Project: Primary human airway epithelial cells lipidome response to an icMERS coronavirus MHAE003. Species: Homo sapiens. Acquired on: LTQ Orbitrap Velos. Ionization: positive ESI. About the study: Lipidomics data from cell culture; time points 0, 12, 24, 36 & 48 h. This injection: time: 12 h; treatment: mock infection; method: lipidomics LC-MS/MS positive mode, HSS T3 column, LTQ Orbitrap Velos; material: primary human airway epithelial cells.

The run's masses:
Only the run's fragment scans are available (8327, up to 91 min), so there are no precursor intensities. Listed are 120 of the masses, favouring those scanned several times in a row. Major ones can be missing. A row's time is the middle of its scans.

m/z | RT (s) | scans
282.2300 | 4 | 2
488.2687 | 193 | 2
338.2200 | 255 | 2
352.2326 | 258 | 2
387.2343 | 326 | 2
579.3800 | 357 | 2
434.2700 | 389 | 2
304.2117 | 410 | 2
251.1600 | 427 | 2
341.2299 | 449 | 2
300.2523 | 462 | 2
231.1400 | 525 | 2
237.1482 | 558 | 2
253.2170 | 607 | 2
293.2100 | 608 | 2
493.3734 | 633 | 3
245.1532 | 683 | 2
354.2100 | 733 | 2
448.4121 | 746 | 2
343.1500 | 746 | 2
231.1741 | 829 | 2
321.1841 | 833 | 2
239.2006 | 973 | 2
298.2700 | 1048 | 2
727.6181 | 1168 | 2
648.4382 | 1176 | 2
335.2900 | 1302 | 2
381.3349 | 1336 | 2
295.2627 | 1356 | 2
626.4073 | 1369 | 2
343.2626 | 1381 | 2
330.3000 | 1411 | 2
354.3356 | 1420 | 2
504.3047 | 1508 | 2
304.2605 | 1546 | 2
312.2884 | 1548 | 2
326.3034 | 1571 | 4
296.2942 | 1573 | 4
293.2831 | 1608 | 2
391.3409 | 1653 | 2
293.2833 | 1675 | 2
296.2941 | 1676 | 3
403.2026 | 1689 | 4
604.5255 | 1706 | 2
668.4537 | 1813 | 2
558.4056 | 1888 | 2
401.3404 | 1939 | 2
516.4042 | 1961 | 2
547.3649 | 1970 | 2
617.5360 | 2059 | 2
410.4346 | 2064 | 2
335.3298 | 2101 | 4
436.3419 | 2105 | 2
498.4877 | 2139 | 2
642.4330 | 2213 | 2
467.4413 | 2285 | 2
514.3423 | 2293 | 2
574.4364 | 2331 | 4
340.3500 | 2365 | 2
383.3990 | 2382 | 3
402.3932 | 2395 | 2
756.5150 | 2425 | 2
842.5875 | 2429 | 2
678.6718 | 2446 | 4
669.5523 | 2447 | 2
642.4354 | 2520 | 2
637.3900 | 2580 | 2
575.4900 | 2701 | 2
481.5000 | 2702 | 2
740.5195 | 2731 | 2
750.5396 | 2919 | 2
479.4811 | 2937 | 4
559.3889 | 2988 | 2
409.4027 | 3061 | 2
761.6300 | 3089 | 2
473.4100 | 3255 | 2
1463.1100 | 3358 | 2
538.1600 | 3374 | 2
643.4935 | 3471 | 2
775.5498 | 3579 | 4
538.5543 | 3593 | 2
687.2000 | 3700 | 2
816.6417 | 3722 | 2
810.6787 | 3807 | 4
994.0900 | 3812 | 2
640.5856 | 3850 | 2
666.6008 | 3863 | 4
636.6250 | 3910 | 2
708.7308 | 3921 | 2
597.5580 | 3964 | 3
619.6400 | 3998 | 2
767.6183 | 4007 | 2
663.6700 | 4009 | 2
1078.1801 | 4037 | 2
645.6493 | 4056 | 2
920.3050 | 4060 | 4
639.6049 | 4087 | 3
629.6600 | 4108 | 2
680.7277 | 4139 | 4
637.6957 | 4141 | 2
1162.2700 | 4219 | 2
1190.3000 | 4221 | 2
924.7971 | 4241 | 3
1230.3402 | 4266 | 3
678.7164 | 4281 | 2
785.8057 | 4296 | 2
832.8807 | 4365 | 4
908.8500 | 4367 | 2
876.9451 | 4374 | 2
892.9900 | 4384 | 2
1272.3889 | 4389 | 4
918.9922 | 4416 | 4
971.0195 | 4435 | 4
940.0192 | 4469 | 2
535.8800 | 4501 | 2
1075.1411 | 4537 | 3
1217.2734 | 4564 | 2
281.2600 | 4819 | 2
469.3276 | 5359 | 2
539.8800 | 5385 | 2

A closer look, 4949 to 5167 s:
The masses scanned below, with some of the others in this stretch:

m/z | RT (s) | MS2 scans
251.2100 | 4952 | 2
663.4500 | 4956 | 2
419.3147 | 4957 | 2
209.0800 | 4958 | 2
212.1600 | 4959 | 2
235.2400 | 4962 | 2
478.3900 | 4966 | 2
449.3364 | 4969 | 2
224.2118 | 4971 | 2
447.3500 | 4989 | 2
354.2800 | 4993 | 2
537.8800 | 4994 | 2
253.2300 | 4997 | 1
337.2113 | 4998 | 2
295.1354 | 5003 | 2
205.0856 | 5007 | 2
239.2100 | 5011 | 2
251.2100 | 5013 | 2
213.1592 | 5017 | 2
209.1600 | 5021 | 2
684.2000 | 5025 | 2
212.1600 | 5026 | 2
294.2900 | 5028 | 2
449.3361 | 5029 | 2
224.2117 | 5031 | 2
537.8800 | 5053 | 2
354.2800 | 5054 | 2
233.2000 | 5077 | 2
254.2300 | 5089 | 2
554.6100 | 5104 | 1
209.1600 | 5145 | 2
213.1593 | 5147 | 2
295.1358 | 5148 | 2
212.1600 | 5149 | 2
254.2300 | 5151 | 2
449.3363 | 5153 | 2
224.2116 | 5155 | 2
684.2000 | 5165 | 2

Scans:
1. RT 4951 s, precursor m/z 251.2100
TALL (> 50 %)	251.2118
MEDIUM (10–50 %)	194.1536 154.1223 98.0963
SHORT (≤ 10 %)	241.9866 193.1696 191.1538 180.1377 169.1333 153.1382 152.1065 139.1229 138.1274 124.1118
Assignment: Tentative formulas, best first: C15H27N2O+ 0.72. If right, neutral C15H26N2O, [M+H]+. If C15H27N2O+: fragment formulas: 194.1536 C12H20NO+, 193.1696 C12H21N2+, 191.1538 C12H19N2+, 180.1377 C11H18NO+, 169.1333 C9H17N2O+, 154.1223 C9H16NO+, 153.1382 C9H17N2+, 152.1065 C9H14NO+, 139.1229 C8H15N2+, 138.1274 C9H16N+, 124.1118 C8H14N+, 98.0963 C6H12N+. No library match.

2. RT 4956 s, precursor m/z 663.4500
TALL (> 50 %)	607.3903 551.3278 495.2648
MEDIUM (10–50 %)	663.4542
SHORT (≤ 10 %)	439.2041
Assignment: Likely Tris(2,4-di-tert-butylphenyl)phosphate, CC(C)(C)c1ccc(OP(=O)(Oc2ccc(C(C)(C)C)cc2C(C)(C)C)Oc2ccc(C(C)(C)C)cc2C(C)(C)C)c(C(C)(C)C)c1 (C42H63O4P, [M+H]+). (p = 0.80). Likely class: Organic phosphoric acids and derivatives.
Chance of each structure for C42H63O4P [M+H]+: Tris(2,4-di-tert-butylphenyl)phosphate, CC(C)(C)c1ccc(OP(=O)(Oc2ccc(C(C)(C)C)cc2C(C)(C)C)Oc2ccc(C(C)(C)C)cc2C(C)(C)C)c(C(C)(C)C)c1 (0.80); tris(3,5-ditert-butylphenyl) phosphate, CC(C)(C)c1cc(OP(=O)(Oc2cc(C(C)(C)C)cc(C(C)(C)C)c2)Oc2cc(C(C)(C)C)cc(C(C)(C)C)c2)cc(C(C)(C)C)c1 (0.04); other (0.16)
Fragment ions: m/z 439.2041 C26H32O4P+; m/z 495.2648 C30H40O4P+; m/z 551.3278 C34H48O4P+; m/z 607.3903 C38H56O4P+; m/z 663.4542 precursor

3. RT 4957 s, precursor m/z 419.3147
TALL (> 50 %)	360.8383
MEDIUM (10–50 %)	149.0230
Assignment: Likely formula C26H42O4 ([M+H]+, ion C26H43O4+). Much of the strong signal is not assigned to this ion.

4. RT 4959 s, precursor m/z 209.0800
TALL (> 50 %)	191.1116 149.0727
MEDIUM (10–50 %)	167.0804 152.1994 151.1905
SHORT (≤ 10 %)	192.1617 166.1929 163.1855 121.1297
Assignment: Best ion formula, uncertain: C11H13O4+. This scan alone may not settle the call. Much of the strong signal is not assigned to this ion.

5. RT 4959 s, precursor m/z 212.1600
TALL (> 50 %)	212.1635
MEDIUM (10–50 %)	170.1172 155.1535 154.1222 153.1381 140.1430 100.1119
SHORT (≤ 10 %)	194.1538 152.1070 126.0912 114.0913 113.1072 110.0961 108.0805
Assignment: Fragments with one fitting formula: 100.1119 C6H14N+. No formula scored well. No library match.

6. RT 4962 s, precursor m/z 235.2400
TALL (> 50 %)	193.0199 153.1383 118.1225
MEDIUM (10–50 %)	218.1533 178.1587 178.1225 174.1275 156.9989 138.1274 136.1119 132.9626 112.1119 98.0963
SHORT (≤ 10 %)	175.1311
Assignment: The ion at 118.1225 would be the monomer if this is a proton-bound dimer. No formula scored well. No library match.

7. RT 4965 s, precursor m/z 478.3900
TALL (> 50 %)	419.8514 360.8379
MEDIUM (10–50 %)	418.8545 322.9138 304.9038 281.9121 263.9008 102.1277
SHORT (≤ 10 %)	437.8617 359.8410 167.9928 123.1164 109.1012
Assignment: Fragments with one fitting formula: 109.1012 C8H13+, 102.1277 C6H16N+. No formula scored well. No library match.

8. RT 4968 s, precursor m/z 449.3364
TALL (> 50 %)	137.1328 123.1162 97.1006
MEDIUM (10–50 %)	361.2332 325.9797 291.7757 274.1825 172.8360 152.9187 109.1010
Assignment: Best ion formula, uncertain: C26H45N2O4+. This scan alone may not settle the call. (p = 0.78).
Fragment ions: m/z 97.1006 C7H13+; m/z 109.1010 C8H13+; m/z 123.1162 C9H15+; m/z 137.1328 C10H17+

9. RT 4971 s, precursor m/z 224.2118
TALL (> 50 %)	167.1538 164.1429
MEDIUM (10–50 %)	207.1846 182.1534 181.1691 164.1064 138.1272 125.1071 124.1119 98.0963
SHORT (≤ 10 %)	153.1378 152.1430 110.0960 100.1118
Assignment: Likely formula C13H25N3 ([M+H]+, ion C13H26N3+). (p = 0.87).
Chance of each structure for C13H25N3 [M+H]+: CC(C)C1N2CC3(C)CN1CC(C)(C2)C3N (0.11); other (0.89)
Fragment ions: m/z 98.0963 C6H12N+; m/z 100.1118 C6H14N+; m/z 110.0960 C7H12N+; m/z 124.1119 C8H14N+; m/z 125.1071 C7H13N2+; m/z 138.1272 C9H16N+; m/z 152.1430 C10H18N+; m/z 153.1378 C9H17N2+; m/z 164.1429 C11H18N+; m/z 167.1538 C10H19N2+; m/z 181.1691 C11H21N2+; m/z 207.1846 C13H23N2+

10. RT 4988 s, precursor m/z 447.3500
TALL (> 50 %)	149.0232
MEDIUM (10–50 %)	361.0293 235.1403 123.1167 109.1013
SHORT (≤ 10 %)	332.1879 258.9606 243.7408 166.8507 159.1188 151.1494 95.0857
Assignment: Fragments with one fitting formula: 123.1167 C9H15+, 109.1013 C8H13+, 95.0857 C7H11+. Tentative formulas, best first: C25H51O4S+ 0.09. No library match.

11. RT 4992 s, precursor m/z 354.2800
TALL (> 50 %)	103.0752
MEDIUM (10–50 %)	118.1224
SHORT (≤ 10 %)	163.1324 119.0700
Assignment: Fragments with one fitting formula: 163.1324 C8H19O3+, 119.0700 C5H11O3+, 118.1224 C6H16NO+. No formula scored well. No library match.

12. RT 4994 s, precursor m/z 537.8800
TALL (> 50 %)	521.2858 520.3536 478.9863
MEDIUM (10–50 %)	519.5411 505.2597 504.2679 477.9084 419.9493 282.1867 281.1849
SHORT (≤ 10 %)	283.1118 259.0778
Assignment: Likely inorganic or metal-containing ion. This scan alone may not settle the call. (p = 0.78)

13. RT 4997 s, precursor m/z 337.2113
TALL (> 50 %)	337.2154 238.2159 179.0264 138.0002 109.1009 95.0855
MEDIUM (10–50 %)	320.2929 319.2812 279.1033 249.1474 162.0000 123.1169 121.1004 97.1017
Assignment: Fragments with one fitting formula: 123.1169 C9H15+, 121.1004 C9H13+, 109.1009 C8H13+, 97.1017 C7H13+, 95.0855 C7H11+. No formula scored well. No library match.

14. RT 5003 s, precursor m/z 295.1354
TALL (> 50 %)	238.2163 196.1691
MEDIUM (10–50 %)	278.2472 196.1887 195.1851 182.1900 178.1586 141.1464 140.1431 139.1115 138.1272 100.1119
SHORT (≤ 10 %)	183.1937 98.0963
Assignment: No formula scored well. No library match.

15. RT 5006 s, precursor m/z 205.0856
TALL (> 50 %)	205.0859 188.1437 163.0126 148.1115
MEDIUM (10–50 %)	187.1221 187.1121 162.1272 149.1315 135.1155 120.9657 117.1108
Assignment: No formula scored well. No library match.

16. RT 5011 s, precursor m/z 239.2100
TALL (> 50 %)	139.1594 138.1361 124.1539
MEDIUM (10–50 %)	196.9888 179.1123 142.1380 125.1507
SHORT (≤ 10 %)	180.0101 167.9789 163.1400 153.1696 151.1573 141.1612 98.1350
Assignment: The ion is C14H27N2O+. This scan alone may not settle the call. Much of the strong signal is not assigned to this ion.

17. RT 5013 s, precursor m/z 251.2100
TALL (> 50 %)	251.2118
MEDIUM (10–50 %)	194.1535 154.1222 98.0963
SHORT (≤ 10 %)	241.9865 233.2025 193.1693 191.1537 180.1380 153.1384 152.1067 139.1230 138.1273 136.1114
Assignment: Formula only (level 4): C15H26N2O, [M+H]+.
Fragment ions: m/z 98.0963 C6H12N+; m/z 136.1114 C9H14N+; m/z 138.1273 C9H16N+; m/z 139.1230 C8H15N2+; m/z 152.1067 C9H14NO+; m/z 153.1384 C9H17N2+; m/z 154.1222 C9H16NO+; m/z 180.1380 C11H18NO+; m/z 191.1537 C12H19N2+; m/z 193.1693 C12H21N2+; m/z 194.1535 C12H20NO+; m/z 251.2118 precursor

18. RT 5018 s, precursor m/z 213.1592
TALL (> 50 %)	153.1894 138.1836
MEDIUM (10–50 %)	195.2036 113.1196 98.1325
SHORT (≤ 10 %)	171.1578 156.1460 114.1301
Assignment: The ion is C11H21N2O2+. This scan alone may not settle the call. Much of the strong signal is not assigned to this ion.

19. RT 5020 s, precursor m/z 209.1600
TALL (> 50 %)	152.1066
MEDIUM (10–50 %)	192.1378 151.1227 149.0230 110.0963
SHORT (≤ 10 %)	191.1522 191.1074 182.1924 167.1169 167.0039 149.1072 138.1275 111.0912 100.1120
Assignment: No formula scored well. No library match.

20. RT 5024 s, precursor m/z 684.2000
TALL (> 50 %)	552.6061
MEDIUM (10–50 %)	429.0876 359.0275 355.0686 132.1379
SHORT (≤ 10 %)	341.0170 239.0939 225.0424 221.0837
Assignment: Likely siloxane background ion. (p = 0.95)

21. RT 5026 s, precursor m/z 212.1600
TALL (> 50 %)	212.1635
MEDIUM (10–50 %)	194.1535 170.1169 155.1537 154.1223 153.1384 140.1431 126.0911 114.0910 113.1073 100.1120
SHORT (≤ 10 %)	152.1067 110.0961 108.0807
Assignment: No formula scored well. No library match.

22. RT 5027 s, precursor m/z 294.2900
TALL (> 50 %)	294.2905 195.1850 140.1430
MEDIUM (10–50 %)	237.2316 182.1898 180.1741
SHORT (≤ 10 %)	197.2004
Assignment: Likely formula C18H35N3 ([M+H]+, ion C18H36N3+). (p = 0.87).
Fragment ions: m/z 140.1430 C9H18N+; m/z 180.1741 C12H22N+; m/z 182.1898 C12H24N+; m/z 195.1850 C12H23N2+; m/z 197.2004 C12H25N2+; m/z 237.2316 C15H29N2+; m/z 294.2905 precursor

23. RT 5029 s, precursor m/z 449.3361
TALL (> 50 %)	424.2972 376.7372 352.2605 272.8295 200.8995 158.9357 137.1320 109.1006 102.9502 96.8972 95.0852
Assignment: Best ion formula, uncertain: C26H45N2O4+.

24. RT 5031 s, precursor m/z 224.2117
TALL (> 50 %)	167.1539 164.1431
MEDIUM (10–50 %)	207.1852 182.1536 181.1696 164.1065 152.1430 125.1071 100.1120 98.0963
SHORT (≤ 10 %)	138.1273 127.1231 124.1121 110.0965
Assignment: Likely formula C13H25N3 ([M+H]+, ion C13H26N3+). (p = 0.87).
Chance of each structure for C13H25N3 [M+H]+: CC(C)C1N2CC3(C)CN1CC(C)(C2)C3N (0.11); other (0.89)
Fragment ions: m/z 98.0963 C6H12N+; m/z 100.1120 C6H14N+; m/z 110.0965 C7H12N+; m/z 124.1121 C8H14N+; m/z 125.1071 C7H13N2+; m/z 127.1231 C7H15N2+; m/z 138.1273 C9H16N+; m/z 152.1430 C10H18N+; m/z 164.1431 C11H18N+; m/z 167.1539 C10H19N2+; m/z 181.1696 C11H21N2+; m/z 207.1852 C13H23N2+

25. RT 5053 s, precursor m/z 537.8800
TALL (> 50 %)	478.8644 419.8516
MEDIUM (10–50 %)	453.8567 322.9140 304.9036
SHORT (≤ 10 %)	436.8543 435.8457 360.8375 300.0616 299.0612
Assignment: Likely inorganic or metal-containing ion. (p = 0.80)

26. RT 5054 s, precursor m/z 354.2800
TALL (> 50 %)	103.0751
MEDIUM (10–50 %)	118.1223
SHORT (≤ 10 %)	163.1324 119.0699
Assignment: Fragments with one fitting formula: 163.1324 C8H19O3+, 119.0699 C5H11O3+, 118.1223 C6H16NO+. No formula scored well. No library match.

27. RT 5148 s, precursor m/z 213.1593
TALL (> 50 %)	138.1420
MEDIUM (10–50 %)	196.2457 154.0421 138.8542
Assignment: Best ion formula, uncertain: C11H21N2O2+. Much of the strong signal is not assigned to this ion.

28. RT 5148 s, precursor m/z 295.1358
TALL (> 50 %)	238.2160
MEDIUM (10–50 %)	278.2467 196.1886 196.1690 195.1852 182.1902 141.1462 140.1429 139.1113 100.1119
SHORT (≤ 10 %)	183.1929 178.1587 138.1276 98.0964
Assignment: Fragments with one fitting formula: 100.1119 C6H14N+, 98.0964 C6H12N+. No formula scored well. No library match.

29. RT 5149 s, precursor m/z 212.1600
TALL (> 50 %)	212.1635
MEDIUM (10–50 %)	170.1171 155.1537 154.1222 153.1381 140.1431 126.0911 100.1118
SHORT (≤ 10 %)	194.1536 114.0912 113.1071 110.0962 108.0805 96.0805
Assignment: Fragments with one fitting formula: 100.1118 C6H14N+. No formula scored well. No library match.

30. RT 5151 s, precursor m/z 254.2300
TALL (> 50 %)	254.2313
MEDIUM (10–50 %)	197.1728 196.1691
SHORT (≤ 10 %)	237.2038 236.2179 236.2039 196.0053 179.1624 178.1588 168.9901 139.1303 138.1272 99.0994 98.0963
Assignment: Best ion formula, uncertain: C15H29N2O+. The selected precursor is its M+1 isotope peak.

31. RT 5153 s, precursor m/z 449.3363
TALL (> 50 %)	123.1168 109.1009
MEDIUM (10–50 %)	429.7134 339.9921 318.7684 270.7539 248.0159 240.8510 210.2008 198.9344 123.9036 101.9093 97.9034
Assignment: Best ion formula, uncertain: C26H45N2O4+. This scan alone may not settle the call.

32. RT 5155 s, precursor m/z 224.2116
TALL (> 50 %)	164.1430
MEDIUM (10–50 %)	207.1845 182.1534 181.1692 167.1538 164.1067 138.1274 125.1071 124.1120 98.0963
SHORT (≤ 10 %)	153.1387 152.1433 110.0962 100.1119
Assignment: Likely formula C13H25N3 ([M+H]+, ion C13H26N3+). (p = 0.87).
Chance of each structure for C13H25N3 [M+H]+: CC(C)C1N2CC3(C)CN1CC(C)(C2)C3N (0.11); other (0.89)
Fragment ions: m/z 98.0963 C6H12N+; m/z 100.1119 C6H14N+; m/z 110.0962 C7H12N+; m/z 124.1120 C8H14N+; m/z 125.1071 C7H13N2+; m/z 138.1274 C9H16N+; m/z 152.1433 C10H18N+; m/z 153.1387 C9H17N2+; m/z 164.1430 C11H18N+; m/z 167.1538 C10H19N2+; m/z 181.1692 C11H21N2+; m/z 207.1845 C13H23N2+

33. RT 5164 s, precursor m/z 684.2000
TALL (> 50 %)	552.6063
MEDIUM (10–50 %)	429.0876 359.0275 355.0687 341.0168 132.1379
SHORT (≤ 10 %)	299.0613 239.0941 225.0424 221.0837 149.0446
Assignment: Likely siloxane background ion. (p = 0.95)

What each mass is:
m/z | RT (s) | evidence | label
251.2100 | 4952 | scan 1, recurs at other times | unknown (perhaps background, or a peak's tail)
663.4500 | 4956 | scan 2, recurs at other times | likely Tris(2,4-di-tert-butylphenyl)phosphate, C42H63O4P [M+H]+, usually a lab contaminant (perhaps background, or a peak's tail)
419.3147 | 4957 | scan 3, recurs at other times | probably C26H42O4 [M+H]+ (the spectrum may be mixed) (perhaps background, or a peak's tail)
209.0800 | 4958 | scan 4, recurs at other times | tentatively C11H13O4+ (the spectrum may be mixed) (perhaps background, or a peak's tail)
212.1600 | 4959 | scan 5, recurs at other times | unknown (perhaps background, or a peak's tail)
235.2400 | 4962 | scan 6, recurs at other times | unknown (perhaps background, or a peak's tail)
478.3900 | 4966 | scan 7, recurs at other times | unknown (perhaps background, or a peak's tail)
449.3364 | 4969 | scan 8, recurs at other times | tentatively C26H45N2O4+ (perhaps background, or a peak's tail)
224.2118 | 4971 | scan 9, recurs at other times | probably C13H25N3 [M+H]+ (perhaps background, or a peak's tail)
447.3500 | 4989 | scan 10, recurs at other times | unknown (perhaps background, or a peak's tail)
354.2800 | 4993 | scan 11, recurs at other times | unknown (perhaps background, or a peak's tail)
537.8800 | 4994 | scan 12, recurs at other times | probably an inorganic or metal-containing ion (perhaps background, or a peak's tail)
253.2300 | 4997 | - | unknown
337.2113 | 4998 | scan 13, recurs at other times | unknown (perhaps background, or a peak's tail)
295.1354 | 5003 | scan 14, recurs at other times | unknown (perhaps background, or a peak's tail)
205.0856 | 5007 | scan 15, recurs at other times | unknown (perhaps background, or a peak's tail)
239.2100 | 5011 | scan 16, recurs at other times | probably C14H27N2O+ (the spectrum may be mixed) (perhaps background, or a peak's tail)
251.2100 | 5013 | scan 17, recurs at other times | probably C15H26N2O [M+H]+ (perhaps background, or a peak's tail)
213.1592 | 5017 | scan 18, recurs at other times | probably C11H21N2O2+ (the spectrum may be mixed) (perhaps background, or a peak's tail)
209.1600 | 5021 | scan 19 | unknown
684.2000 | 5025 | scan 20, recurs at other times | probably a siloxane background ion (perhaps background, or a peak's tail)
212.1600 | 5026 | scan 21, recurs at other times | unknown (perhaps background, or a peak's tail)
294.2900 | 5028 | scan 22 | probably C18H35N3 [M+H]+
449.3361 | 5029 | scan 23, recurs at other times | tentatively C26H45N2O4+ (perhaps background, or a peak's tail)
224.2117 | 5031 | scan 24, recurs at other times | probably C13H25N3 [M+H]+ (perhaps background, or a peak's tail)
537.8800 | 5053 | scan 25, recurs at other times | probably an inorganic or metal-containing ion (perhaps background, or a peak's tail)
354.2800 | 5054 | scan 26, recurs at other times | unknown (perhaps background, or a peak's tail)
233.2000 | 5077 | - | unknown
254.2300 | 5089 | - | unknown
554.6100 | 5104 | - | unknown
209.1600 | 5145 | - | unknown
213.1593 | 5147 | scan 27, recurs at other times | tentatively C11H21N2O2+ (the spectrum may be mixed) (perhaps background, or a peak's tail)
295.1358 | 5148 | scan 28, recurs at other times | unknown (perhaps background, or a peak's tail)
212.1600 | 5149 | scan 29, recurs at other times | unknown (perhaps background, or a peak's tail)
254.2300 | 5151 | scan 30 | perhaps an isotope peak of C15H29N2O+
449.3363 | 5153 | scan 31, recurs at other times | tentatively C26H45N2O4+ (perhaps background, or a peak's tail)
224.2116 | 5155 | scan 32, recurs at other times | probably C13H25N3 [M+H]+ (perhaps background, or a peak's tail)
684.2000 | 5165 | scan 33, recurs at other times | probably a siloxane background ion (perhaps background, or a peak's tail)